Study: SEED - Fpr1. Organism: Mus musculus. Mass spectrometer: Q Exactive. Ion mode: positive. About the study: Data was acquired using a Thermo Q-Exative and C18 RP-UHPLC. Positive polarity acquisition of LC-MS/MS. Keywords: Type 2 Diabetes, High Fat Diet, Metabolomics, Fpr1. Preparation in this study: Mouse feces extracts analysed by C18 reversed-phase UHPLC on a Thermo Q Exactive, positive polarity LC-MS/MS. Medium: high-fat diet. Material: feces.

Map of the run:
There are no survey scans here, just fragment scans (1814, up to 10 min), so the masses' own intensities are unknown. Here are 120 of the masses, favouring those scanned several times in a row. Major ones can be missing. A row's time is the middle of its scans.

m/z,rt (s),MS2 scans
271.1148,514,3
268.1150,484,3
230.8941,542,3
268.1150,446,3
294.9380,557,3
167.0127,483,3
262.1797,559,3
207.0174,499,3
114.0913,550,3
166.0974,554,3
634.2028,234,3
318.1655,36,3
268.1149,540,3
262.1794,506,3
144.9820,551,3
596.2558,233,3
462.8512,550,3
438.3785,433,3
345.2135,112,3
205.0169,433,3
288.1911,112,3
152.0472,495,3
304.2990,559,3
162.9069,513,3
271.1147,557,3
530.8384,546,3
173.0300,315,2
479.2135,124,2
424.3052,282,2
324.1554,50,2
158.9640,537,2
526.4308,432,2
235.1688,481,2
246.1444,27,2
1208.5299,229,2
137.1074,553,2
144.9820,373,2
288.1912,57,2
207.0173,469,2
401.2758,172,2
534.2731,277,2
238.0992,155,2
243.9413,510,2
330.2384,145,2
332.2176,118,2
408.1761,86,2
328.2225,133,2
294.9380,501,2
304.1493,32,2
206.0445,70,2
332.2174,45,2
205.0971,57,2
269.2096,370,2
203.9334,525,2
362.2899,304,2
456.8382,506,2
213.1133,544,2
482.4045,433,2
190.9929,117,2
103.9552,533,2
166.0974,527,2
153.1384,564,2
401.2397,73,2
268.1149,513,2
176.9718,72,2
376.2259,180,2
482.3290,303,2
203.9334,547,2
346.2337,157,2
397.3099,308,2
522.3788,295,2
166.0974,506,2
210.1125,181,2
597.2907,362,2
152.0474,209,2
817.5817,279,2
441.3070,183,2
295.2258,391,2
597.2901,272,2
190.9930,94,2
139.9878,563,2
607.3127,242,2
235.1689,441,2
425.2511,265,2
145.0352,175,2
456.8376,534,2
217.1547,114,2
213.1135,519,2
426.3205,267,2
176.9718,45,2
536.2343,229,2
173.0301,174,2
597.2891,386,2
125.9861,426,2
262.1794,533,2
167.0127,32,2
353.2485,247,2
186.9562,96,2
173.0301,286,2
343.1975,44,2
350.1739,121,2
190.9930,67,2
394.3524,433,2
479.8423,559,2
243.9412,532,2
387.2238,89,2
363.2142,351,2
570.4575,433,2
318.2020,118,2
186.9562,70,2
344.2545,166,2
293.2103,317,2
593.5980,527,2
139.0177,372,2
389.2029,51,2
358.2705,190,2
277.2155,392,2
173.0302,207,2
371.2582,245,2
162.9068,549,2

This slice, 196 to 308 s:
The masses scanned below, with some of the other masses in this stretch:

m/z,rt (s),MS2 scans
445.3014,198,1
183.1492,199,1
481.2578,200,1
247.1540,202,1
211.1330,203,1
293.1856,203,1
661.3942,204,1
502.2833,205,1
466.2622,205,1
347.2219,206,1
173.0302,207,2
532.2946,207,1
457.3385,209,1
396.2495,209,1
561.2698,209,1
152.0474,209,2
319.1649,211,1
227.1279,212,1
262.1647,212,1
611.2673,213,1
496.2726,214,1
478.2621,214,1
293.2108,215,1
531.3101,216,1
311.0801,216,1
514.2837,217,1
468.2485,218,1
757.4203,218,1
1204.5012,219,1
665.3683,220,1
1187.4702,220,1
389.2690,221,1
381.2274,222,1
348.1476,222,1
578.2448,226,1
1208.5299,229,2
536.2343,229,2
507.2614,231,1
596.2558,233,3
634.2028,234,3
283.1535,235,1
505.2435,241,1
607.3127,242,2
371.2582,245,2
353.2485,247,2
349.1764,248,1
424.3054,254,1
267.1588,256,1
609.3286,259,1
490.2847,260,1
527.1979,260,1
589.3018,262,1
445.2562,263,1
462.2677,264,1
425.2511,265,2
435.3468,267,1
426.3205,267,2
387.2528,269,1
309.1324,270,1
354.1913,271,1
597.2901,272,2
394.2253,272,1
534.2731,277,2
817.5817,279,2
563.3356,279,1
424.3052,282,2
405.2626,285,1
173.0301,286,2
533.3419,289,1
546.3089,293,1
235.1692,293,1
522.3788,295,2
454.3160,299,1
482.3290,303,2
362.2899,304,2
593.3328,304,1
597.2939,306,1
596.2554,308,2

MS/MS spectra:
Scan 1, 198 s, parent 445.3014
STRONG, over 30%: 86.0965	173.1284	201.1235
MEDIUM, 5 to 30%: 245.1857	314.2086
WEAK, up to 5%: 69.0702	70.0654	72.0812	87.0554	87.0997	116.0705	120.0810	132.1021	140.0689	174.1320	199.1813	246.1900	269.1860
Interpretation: Ion C21H41N4O6+, likely [M+H]+ of C21H40N4O6; structure open. Estimated probability 0.98.
Annotated peaks:
- m/z 86.0965 C5H12N+
- m/z 173.1284 C8H17N2O2+
- m/z 201.1235 C9H17N2O3+
- m/z 245.1857 C12H25N2O3+

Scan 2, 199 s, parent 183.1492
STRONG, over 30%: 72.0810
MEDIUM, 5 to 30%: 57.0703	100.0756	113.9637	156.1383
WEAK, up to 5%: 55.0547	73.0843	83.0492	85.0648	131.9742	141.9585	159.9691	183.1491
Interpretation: Ion formula C10H19N2O+; adduct and structure open. Estimated probability 1.00.
Annotated peaks:
- m/z 57.0703 C4H9+
- m/z 72.0810 C4H10N+
- m/z 100.0756 C5H10NO+
- m/z 156.1383 C9H18NO+
- m/z 183.1491 C10H19N2O+ (precursor)

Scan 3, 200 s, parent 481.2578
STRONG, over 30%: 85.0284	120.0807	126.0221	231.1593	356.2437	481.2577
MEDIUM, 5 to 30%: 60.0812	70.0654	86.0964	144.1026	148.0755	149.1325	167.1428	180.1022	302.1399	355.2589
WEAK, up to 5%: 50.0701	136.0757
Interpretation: Low-mass fragments fit 149.1325 C11H17+, 144.1026 C7H14NO2+, 136.0757 C8H10NO+, 120.0807 C8H10N+, 86.0964 C5H12N+, 85.0284 C4H5O2+, 70.0654 C4H8N+, 60.0812 C3H10N+. Possible markers: 120.0807 (phenylalanine immonium), 86.0964 (leucine or isoleucine immonium), 85.0284 (the acylcarnitine marker). Ranked ion formulas (unconfirmed): C21H41N2O8S+ 0.12. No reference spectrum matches.

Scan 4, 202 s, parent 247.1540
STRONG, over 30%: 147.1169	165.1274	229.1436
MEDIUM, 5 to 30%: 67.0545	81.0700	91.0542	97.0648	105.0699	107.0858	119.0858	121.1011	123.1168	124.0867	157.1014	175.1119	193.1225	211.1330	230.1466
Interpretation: Ion C12H23O5+, likely [M+H]+ of C12H22O5; structure open. Estimated probability 1.00.
Annotated peaks:
- m/z 67.0545 C5H7+
- m/z 81.0700 C6H9+
- m/z 91.0542 C7H7+
- m/z 97.0648 C6H9O+
- m/z 105.0699 C8H9+
- m/z 107.0858 C8H11+
- m/z 119.0858 C9H11+
- m/z 121.1011 C9H13+
- m/z 123.1168 C9H15+
- m/z 147.1169 C11H15+
- m/z 157.1014 C12H13+
- m/z 165.1274 C11H17O+
- m/z 175.1119 C12H15O+
- m/z 193.1225 C12H17O2+
- m/z 211.1330 C12H19O3+
- m/z 229.1436 C12H21O4+
Possible structures for C12H22O5 [M+H]+ (probability):
- 3-hydroxydodecanedioic acid, O=C(O)CCCCCCCCC(O)CC(=O)O, p=43%
- 6-hydroxydodecanedioic acid, O=C(O)CCCCCC(O)CCCCC(=O)O, p=8%
- 5-hydroxydodecanedioic acid, O=C(O)CCCCCCC(O)CCCC(=O)O, p=5%
- something else, p=44%

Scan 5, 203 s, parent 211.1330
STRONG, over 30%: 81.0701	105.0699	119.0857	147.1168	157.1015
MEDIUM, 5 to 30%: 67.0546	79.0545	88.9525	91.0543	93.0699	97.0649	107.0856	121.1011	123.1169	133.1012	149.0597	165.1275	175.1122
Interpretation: Elutes with scan 4, and the two masses fit one molecule, C12H22O5, as [M+H]+ there and [M+H-2H2O]+ here. That would make the ion C12H19O3+.
Annotated peaks:
- m/z 67.0546 C5H7+
- m/z 79.0545 C6H7+
- m/z 81.0701 C6H9+
- m/z 91.0543 C7H7+
- m/z 93.0699 C7H9+
- m/z 97.0649 C6H9O+
- m/z 105.0699 C8H9+
- m/z 107.0856 C8H11+
- m/z 119.0857 C9H11+
- m/z 121.1011 C9H13+
- m/z 123.1169 C9H15+
- m/z 133.1012 C10H13+
- m/z 147.1168 C11H15+
- m/z 149.0597 C9H9O2+
- m/z 157.1015 C12H13+
- m/z 165.1275 C11H17O+
- m/z 175.1122 C12H15O+

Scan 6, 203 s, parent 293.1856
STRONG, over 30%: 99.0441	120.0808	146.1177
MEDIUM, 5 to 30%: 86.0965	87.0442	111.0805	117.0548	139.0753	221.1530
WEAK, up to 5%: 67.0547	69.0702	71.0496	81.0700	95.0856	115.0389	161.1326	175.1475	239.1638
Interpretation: Ion C16H25N2O3+, likely [M+H]+ of C16H24N2O3; structure open. Estimated probability 0.93. Class: Carboxylic acids and derivatives.
Annotated peaks:
- m/z 71.0496 C4H7O+
- m/z 86.0965 C5H12N+
- m/z 87.0442 C4H7O2+
- m/z 95.0856 C7H11+
- m/z 99.0441 C5H7O2+
- m/z 111.0805 C7H11O+
- m/z 117.0548 C5H9O3+
- m/z 120.0808 C8H10N+
- m/z 139.0753 C8H11O2+
- m/z 146.1177 C7H16NO2+
- m/z 221.1530 C14H21O2+
Possible structures for C16H24N2O3 [M+H]+ (probability):
- COC(=O)C(CC(C)C)NC(=O)C(N)Cc1ccccc1, p=20%
- something else, p=80%

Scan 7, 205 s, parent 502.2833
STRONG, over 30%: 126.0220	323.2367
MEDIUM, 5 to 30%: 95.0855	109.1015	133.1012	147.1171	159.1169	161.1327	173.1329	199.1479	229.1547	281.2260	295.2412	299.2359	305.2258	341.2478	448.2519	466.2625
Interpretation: Ion C25H44NO7S+, likely [M+H]+ of C25H43NO7S; structure open. Estimated probability 0.97. Class: Steroids and steroid derivatives.
Annotated peaks:
- m/z 95.0855 C7H11+
- m/z 109.1015 C8H13+
- m/z 126.0220 C2H8NO3S+
- m/z 133.1012 C10H13+
- m/z 147.1171 C11H15+
- m/z 159.1169 C12H15+
- m/z 161.1327 C12H17+
- m/z 173.1329 C13H17+
- m/z 199.1479 C15H19+
- m/z 295.2412 C22H31+
- m/z 299.2359 C21H31O+
- m/z 305.2258 C23H29+
- m/z 323.2367 C23H31O+
- m/z 341.2478 C23H33O2+
- m/z 448.2519 C25H38NO4S+
- m/z 466.2625 C25H40NO5S+
Possible structures for C25H43NO7S [M+H]+ (probability):
- CC(CC(=O)NCCS(=O)(=O)O)C1CCC2C3C(O)C(O)C4CC(O)CCC4(C)C3CCC12C (in silico), p=13%
- CC(CC(=O)NCCS(=O)(=O)O)C1CCC2C3C(O)CC4CC(O)CCC4(C)C3CC(O)C12C, p=6%
- CC12CCC(O)CC1CC(O)C1C2CCC2(C)C(C(CO)CC(=O)NCCS(=O)(=O)O)CCC12 (in silico), p=3%
- something else, p=78%

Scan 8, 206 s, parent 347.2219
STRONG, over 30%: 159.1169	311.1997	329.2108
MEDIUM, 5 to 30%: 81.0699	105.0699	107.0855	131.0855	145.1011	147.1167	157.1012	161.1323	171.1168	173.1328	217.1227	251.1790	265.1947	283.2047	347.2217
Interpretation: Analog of Digitoxigenin (CC12CCC(O)CC1CCC1C2CCC2(C)C(C3=CC(=O)OC3)CCC12O); mass difference -28.0313, -C2H4. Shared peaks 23, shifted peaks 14. Formula C21H30O4, [M+H]+. The scaffold is a hypothesis.
Annotated peaks:
- m/z 81.0699 C6H9+
- m/z 105.0699 C8H9+
- m/z 107.0855 C8H11+
- m/z 131.0855 C10H11+
- m/z 145.1011 C11H13+
- m/z 147.1167 C11H15+
- m/z 157.1012 C12H13+
- m/z 159.1169 C12H15+
- m/z 161.1323 C12H17+
- m/z 171.1168 C13H15+
- m/z 173.1328 C13H17+
- m/z 217.1227 C14H17O2+
- m/z 251.1790 C19H23+
- m/z 265.1947 C20H25+
- m/z 311.1997 C21H27O2+
- m/z 329.2108 C21H29O3+
- m/z 347.2217 C21H31O4+ (precursor)

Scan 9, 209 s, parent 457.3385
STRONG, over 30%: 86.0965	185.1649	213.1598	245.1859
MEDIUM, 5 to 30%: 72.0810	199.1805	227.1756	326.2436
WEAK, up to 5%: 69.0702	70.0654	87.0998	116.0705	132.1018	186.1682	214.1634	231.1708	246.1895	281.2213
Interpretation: Ion C23H45N4O5+, likely [M+H]+ of C23H44N4O5; structure open. Estimated probability 1.00.
Annotated peaks:
- m/z 72.0810 C4H10N+
- m/z 86.0965 C5H12N+
- m/z 185.1649 C10H21N2O+
- m/z 199.1805 C11H23N2O+
- m/z 213.1598 C11H21N2O2+
- m/z 227.1756 C12H23N2O2+
- m/z 245.1859 C12H25N2O3+
- m/z 326.2436 C17H32N3O3+

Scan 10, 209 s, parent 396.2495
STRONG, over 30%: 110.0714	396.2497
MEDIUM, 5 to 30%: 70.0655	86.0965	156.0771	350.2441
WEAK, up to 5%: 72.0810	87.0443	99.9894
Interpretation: Ion C20H34N3O5+, likely [M+H]+ of C20H33N3O5; structure open. Estimated probability 0.95. Class: Carboxylic acids and derivatives.
Annotated peaks:
- m/z 70.0655 C4H8N+
- m/z 72.0810 C4H10N+
- m/z 86.0965 C5H12N+
- m/z 87.0443 C4H7O2+
- m/z 110.0714 C5H8N3+
- m/z 156.0771 C6H10N3O2+
- m/z 350.2441 C19H32N3O3+
- m/z 396.2497 C20H34N3O5+ (precursor)
Possible structures for C20H33N3O5 [M+H]+ (probability):
- O=C(O)CCCCCCCCCCCCC(=O)NC(Cc1cnc[nH]1)C(=O)O (in silico), p=20%
- something else, p=80%

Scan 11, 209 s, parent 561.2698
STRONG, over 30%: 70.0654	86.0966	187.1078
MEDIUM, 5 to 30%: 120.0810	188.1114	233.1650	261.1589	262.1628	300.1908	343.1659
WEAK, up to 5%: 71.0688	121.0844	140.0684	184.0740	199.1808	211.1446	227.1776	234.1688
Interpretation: Low-mass fragments fit 120.0810 C8H10N+, 86.0966 C5H12N+, 70.0654 C4H8N+. Possible markers: 120.0810 (phenylalanine immonium), 70.0654 (proline immonium). No formula scored well. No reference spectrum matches.

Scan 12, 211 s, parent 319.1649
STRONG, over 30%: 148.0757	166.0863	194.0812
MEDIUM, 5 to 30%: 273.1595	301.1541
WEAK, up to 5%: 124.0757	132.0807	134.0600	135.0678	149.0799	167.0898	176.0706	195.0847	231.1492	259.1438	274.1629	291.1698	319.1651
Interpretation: Ion formula C17H23N2O4+; adduct and structure open. Estimated probability 1.00.
Annotated peaks:
- m/z 124.0757 C7H10NO+
- m/z 148.0757 C9H10NO+
- m/z 166.0863 C9H12NO2+
- m/z 194.0812 C10H12NO3+
- m/z 231.1492 C14H19N2O+
- m/z 273.1595 C16H21N2O2+
- m/z 301.1541 C17H21N2O3+
- m/z 319.1651 C17H23N2O4+ (precursor)

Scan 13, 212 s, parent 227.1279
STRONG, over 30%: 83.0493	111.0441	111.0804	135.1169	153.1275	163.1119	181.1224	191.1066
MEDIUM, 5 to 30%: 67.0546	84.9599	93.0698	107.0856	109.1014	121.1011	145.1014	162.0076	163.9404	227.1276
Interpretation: Ion formula C12H19O4+; adduct and structure open. Possibly formed in the source. Estimated probability 1.00.
Annotated peaks:
- m/z 67.0546 C5H7+
- m/z 83.0493 C5H7O+
- m/z 93.0698 C7H9+
- m/z 107.0856 C8H11+
- m/z 109.1014 C8H13+
- m/z 111.0441 C6H7O2+
- m/z 111.0804 C7H11O+
- m/z 121.1011 C9H13+
- m/z 135.1169 C10H15+
- m/z 145.1014 C11H13+
- m/z 153.1275 C10H17O+
- m/z 163.1119 C11H15O+
- m/z 181.1224 C11H17O2+
- m/z 191.1066 C12H15O2+
- m/z 227.1276 C12H19O4+ (precursor)

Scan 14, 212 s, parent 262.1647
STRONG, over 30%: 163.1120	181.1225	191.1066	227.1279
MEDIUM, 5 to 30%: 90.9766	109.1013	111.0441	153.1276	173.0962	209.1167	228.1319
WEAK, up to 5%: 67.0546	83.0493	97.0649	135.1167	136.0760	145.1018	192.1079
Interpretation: Ion C12H24NO5+, likely [M+NH4]+ of C12H20O5; structure open. Estimated probability 0.98.
Annotated peaks:
- m/z 109.1013 C8H13+
- m/z 111.0441 C6H7O2+
- m/z 153.1276 C10H17O+
- m/z 163.1120 C11H15O+
- m/z 173.0962 C12H13O+
- m/z 181.1225 C11H17O2+
- m/z 191.1066 C12H15O2+
- m/z 209.1167 C12H17O3+
- m/z 227.1279 C12H19O4+

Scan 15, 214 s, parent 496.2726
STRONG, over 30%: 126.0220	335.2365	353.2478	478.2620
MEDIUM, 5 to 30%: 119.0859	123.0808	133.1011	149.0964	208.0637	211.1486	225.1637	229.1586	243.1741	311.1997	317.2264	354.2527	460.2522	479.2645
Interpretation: Ion formula C26H42NO6S+; adduct and structure open. Estimated probability 1.00. Class: Steroids and steroid derivatives.
Annotated peaks:
- m/z 119.0859 C9H11+
- m/z 123.0808 C8H11O+
- m/z 126.0220 C2H8NO3S+
- m/z 133.1011 C10H13+
- m/z 149.0964 C10H13O+
- m/z 208.0637 C7H14NO4S+
- m/z 211.1486 C16H19+
- m/z 225.1637 C17H21+
- m/z 229.1586 C16H21O+
- m/z 243.1741 C17H23O+
- m/z 311.1997 C21H27O2+
- m/z 317.2264 C24H29+
- m/z 335.2365 C24H31O+
- m/z 353.2478 C24H33O2+
- m/z 460.2522 C26H38NO4S+
- m/z 478.2620 C26H40NO5S+

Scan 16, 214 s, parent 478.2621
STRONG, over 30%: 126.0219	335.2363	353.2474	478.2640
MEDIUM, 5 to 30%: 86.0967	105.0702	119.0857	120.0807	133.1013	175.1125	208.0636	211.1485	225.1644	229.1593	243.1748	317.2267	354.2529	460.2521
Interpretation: Ion formula C26H40NO5S+; adduct and structure open. Estimated probability 0.99. Class: Steroids and steroid derivatives.
Annotated peaks:
- m/z 86.0967 C5H12N+
- m/z 105.0702 C8H9+
- m/z 119.0857 C9H11+
- m/z 120.0807 C8H10N+
- m/z 126.0219 C2H8NO3S+
- m/z 133.1013 C10H13+
- m/z 175.1125 C12H15O+
- m/z 208.0636 C7H14NO4S+
- m/z 211.1485 C16H19+
- m/z 225.1644 C17H21+
- m/z 229.1593 C16H21O+
- m/z 243.1748 C17H23O+
- m/z 317.2267 C24H29+
- m/z 335.2363 C24H31O+
- m/z 353.2474 C24H33O2+
- m/z 460.2521 C26H38NO4S+
- m/z 478.2640 C26H40NO5S+ (precursor)

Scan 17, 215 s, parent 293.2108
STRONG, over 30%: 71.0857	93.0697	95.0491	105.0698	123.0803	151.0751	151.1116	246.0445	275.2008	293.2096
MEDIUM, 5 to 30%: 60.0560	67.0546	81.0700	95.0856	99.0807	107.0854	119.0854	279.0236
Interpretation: Ion formula C18H29O3+; adduct and structure open. Estimated probability 1.00.
Annotated peaks:
- m/z 67.0546 C5H7+
- m/z 71.0857 C5H11+
- m/z 81.0700 C6H9+
- m/z 93.0697 C7H9+
- m/z 95.0491 C6H7O+
- m/z 95.0856 C7H11+
- m/z 99.0807 C6H11O+
- m/z 105.0698 C8H9+
- m/z 107.0854 C8H11+
- m/z 119.0854 C9H11+
- m/z 123.0803 C8H11O+
- m/z 151.0751 C9H11O2+
- m/z 151.1116 C10H15O+
- m/z 275.2008 C18H27O2+
- m/z 293.2096 C18H29O3+ (precursor)

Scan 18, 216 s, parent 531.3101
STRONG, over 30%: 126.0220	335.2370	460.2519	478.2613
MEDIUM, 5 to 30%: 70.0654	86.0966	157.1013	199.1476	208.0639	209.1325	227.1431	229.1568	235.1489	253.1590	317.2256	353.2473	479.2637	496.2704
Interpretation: Ion C26H47N2O7S+, likely [M+NH4]+ of C26H43NO7S; structure open. Estimated probability 0.97. Class: Steroids and steroid derivatives.
Annotated peaks:
- m/z 70.0654 C4H8N+
- m/z 86.0966 C5H12N+
- m/z 126.0220 C2H8NO3S+
- m/z 157.1013 C12H13+
- m/z 199.1476 C15H19+
- m/z 208.0639 C7H14NO4S+
- m/z 227.1431 C16H19O+
- m/z 235.1489 C18H19+
- m/z 460.2519 C26H38NO4S+
- m/z 478.2613 C26H40NO5S+
Possible structures for C26H43NO7S [M+NH4]+ (probability):
- 7-oxo-taurodeoxycholate, CC(CCC(=O)NCCS(=O)(=O)O)C1CCC2C3C(=O)CC4CC(O)CCC4(C)C3CC(O)C12C, p=44%
- something else, p=56%

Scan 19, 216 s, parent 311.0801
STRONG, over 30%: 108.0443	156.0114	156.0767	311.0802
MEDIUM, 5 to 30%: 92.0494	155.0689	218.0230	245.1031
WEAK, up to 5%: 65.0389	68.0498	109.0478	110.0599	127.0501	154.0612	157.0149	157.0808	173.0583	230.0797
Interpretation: Neutral formula C12H14N4O4S ([M+H]+); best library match Sulfadimethoxine, SMILES COc1cc(NS(=O)(=O)c2ccc(N)cc2)nc(OC)n1. The spectrum does not separate it from Sulfadoxine (COc1ncnc(NS(=O)(=O)c2ccc(N)cc2)c1OC). Belongs to Benzene and substituted derivatives.
Annotated peaks:
- m/z 65.0389 C5H5+
- m/z 68.0498 C4H6N+
- m/z 92.0494 C6H6N+
- m/z 108.0443 C6H6NO+
- m/z 110.0599 C6H8NO+
- m/z 127.0501 C5H7N2O2+
- m/z 154.0612 C6H8N3O2+
- m/z 156.0114 C6H6NO2S+
- m/z 156.0767 C6H10N3O2+
- m/z 218.0230 C6H8N3O4S+
- m/z 245.1031 C12H13N4O2+
- m/z 311.0802 C12H15N4O4S+ (precursor)

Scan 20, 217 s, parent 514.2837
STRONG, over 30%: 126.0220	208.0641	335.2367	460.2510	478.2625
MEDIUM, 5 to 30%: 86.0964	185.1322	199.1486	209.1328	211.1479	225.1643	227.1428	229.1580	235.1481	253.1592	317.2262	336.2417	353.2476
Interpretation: Appears at about the same time as scan 18, and the two masses fit one molecule, C26H43NO7S, as [M+NH4]+ there and [M+H]+ here. So this ion is probably C26H44NO7S+.
Annotated peaks:
- m/z 86.0964 C5H12N+
- m/z 126.0220 C2H8NO3S+
- m/z 185.1322 C14H17+
- m/z 199.1486 C15H19+
- m/z 208.0641 C7H14NO4S+
- m/z 209.1328 C16H17+
- m/z 211.1479 C16H19+
- m/z 225.1643 C17H21+
- m/z 227.1428 C16H19O+
- m/z 229.1580 C16H21O+
- m/z 235.1481 C18H19+
- m/z 253.1592 C18H21O+
- m/z 317.2262 C24H29+
- m/z 335.2367 C24H31O+
- m/z 353.2476 C24H33O2+
- m/z 460.2510 C26H38NO4S+
- m/z 478.2625 C26H40NO5S+

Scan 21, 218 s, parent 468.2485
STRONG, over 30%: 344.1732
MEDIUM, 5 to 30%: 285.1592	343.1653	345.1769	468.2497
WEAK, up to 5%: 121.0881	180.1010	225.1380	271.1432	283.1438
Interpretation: Ion formula C26H34N3O5+; adduct and structure open. Possibly formed in the source. Estimated probability 0.95.
Annotated peaks:
- m/z 285.1592 C17H21N2O2+
- m/z 343.1653 C19H23N2O4+
- m/z 344.1732 C19H24N2O4+•
- m/z 468.2497 C26H34N3O5+ (precursor)

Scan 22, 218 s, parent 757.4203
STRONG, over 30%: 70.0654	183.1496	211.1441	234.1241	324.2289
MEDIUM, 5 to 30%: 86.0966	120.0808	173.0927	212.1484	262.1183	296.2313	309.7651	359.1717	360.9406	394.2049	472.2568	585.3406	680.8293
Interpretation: Low-mass fragments fit 120.0808 C8H10N+, 86.0966 C5H12N+, 70.0654 C4H8N+. Possible markers: 120.0808 (phenylalanine immonium), 86.0966 (leucine or isoleucine immonium), 70.0654 (proline immonium). No formula scored well. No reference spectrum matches.

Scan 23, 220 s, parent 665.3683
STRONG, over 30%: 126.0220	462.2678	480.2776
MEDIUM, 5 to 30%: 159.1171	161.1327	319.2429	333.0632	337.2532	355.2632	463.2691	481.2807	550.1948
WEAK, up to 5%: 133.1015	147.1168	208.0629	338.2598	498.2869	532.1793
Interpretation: Ion C31H57N2O11S+, likely [M+NH4]+ of C31H53NO11S; structure open. Estimated probability 0.81. Class: Steroids and steroid derivatives.
Annotated peaks:
- m/z 126.0220 C2H8NO3S+
- m/z 133.1015 C10H13+
- m/z 159.1171 C12H15+
- m/z 161.1327 C12H17+
- m/z 319.2429 C24H31+
- m/z 333.0632 C13H17O8S+
- m/z 355.2632 C24H35O2+
- m/z 462.2678 C22H40NO9+

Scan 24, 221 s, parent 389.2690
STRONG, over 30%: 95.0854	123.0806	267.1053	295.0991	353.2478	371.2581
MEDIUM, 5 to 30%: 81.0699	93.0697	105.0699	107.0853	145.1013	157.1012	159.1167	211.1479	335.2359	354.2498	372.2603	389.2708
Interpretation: Ion formula C24H37O4+; adduct and structure open. Estimated probability 1.00. Class: Steroids and steroid derivatives.
Annotated peaks:
- m/z 81.0699 C6H9+
- m/z 93.0697 C7H9+
- m/z 95.0854 C7H11+
- m/z 105.0699 C8H9+
- m/z 107.0853 C8H11+
- m/z 123.0806 C8H11O+
- m/z 145.1013 C11H13+
- m/z 157.1012 C12H13+
- m/z 159.1167 C12H15+
- m/z 211.1479 C16H19+
- m/z 335.2359 C24H31O+
- m/z 353.2478 C24H33O2+
- m/z 371.2581 C24H35O3+
- m/z 389.2708 C24H37O4+ (precursor)

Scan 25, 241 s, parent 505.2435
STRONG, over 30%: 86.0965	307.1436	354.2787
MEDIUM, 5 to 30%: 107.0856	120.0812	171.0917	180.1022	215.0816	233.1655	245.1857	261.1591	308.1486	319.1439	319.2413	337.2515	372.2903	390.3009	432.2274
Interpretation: Low-mass fragments fit 171.0917 C11H11N2+, 120.0812 C8H10N+, 107.0856 C8H11+, 86.0965 C5H12N+. Possible markers: 120.0812 (phenylalanine immonium), 86.0965 (leucine or isoleucine immonium). No formula scored well. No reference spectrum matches.

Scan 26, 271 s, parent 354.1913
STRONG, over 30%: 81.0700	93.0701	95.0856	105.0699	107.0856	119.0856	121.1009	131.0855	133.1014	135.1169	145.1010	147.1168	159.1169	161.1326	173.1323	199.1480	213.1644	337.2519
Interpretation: Best ion formula, uncertain: C18H28NO6+. Estimated probability 0.89.
Annotated peaks:
- m/z 81.0700 C6H9+
- m/z 93.0701 C7H9+
- m/z 95.0856 C7H11+
- m/z 105.0699 C8H9+
- m/z 107.0856 C8H11+
- m/z 119.0856 C9H11+
- m/z 121.1009 C9H13+
- m/z 131.0855 C10H11+
- m/z 133.1014 C10H13+
- m/z 135.1169 C10H15+
- m/z 145.1010 C11H13+
- m/z 147.1168 C11H15+
- m/z 159.1169 C12H15+
- m/z 161.1326 C12H17+
- m/z 173.1323 C13H17+
- m/z 199.1480 C15H19+
- m/z 213.1644 C16H21+

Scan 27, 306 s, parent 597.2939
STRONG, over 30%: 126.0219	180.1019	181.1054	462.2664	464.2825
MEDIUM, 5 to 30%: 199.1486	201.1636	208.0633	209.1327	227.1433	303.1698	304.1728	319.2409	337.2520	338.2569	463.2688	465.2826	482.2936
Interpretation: No formula scored well. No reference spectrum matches.

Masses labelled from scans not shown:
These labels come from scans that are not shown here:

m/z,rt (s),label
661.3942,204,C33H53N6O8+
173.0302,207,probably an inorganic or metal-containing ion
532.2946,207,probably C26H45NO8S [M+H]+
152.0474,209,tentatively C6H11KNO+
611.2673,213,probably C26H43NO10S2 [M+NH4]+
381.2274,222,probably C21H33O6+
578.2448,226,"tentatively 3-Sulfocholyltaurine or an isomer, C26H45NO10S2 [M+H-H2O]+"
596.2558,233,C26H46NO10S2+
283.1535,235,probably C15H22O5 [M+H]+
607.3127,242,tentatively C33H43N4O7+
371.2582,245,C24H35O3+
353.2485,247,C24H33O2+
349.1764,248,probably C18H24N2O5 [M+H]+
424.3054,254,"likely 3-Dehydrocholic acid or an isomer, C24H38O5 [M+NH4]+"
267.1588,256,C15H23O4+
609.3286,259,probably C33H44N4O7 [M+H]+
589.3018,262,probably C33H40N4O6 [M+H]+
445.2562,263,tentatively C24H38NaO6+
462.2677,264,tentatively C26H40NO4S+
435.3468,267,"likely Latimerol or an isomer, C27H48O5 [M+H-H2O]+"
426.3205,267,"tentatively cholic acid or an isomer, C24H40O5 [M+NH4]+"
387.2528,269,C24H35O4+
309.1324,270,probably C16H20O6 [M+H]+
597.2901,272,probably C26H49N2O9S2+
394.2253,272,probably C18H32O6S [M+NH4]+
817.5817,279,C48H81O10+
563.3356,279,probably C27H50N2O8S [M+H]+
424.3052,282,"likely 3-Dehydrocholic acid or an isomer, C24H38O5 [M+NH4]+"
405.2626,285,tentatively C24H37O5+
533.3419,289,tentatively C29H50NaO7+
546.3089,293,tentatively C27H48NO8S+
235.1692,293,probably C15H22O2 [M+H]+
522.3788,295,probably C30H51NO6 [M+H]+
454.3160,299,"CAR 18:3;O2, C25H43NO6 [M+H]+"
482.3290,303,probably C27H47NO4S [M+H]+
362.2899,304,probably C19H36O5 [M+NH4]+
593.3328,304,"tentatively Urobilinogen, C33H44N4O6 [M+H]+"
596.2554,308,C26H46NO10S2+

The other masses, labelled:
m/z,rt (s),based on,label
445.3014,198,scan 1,probably C21H40N4O6 [M+H]+
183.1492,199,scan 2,C10H19N2O+
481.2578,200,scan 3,unknown
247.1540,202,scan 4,probably C12H22O5 [M+H]+
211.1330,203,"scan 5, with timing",probably [M+H-2H2O]+ of the molecule that gives 247.1540 (C12H22O5)
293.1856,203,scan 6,probably C16H24N2O3 [M+H]+
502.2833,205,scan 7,probably C25H43NO7S [M+H]+
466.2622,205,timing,probably [M+H-2H2O]+ of the molecule that gives 502.2833 (C25H43NO7S)
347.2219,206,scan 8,probably C21H30O4 [M+H]+
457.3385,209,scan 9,probably C23H44N4O5 [M+H]+
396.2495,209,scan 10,probably C20H33N3O5 [M+H]+
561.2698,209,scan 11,unknown
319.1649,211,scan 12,C17H23N2O4+
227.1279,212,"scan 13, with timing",probably [M+H-H2O]+ of the molecule that gives 262.1647 (C12H20O5)
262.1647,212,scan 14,probably C12H20O5 [M+NH4]+
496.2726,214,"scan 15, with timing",probably [M+H-H2O]+ of the molecule that gives 531.3101 (C26H43NO7S)
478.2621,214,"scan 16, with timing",probably [M+H-2H2O]+ of the molecule that gives 531.3101 (C26H43NO7S)
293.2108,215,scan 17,C18H29O3+
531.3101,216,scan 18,probably C26H43NO7S [M+NH4]+
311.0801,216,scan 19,"putatively Sulfadimethoxine or an isomer, C12H14N4O4S [M+H]+, often an added standard"
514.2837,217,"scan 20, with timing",probably [M+H]+ of the molecule that gives 531.3101 (C26H43NO7S)
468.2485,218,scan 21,probably C26H34N3O5+
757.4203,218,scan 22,unknown
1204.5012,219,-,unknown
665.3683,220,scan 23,probably C31H53NO11S [M+NH4]+
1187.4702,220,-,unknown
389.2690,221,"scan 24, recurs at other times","C24H37O4+ (perhaps background, or a peak's tail)"
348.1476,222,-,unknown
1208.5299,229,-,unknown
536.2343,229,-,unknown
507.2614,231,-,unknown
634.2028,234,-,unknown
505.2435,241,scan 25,unknown
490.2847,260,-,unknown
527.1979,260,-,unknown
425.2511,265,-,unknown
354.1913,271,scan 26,tentatively C18H28NO6+
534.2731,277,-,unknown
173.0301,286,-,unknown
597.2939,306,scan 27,unknown

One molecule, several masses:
- At 202 s, 2 masses probably come from one molecule, C12H22O5: 247.1540 [M+H]+ and 211.1330 [M+H-2H2O]+.
- At 205 s, 2 masses probably come from one molecule, C25H43NO7S: 502.2833 [M+H]+ and 466.2622 [M+H-2H2O]+.
- At 212 s, 2 masses probably come from one molecule, C12H20O5: 262.1647 [M+NH4]+ and 227.1279 [M+H-H2O]+.
- At 216 s, 4 masses probably come from one molecule, C26H43NO7S: 531.3101 [M+NH4]+, 514.2837 [M+H]+, 496.2726 [M+H-H2O]+ and 478.2621 [M+H-2H2O]+.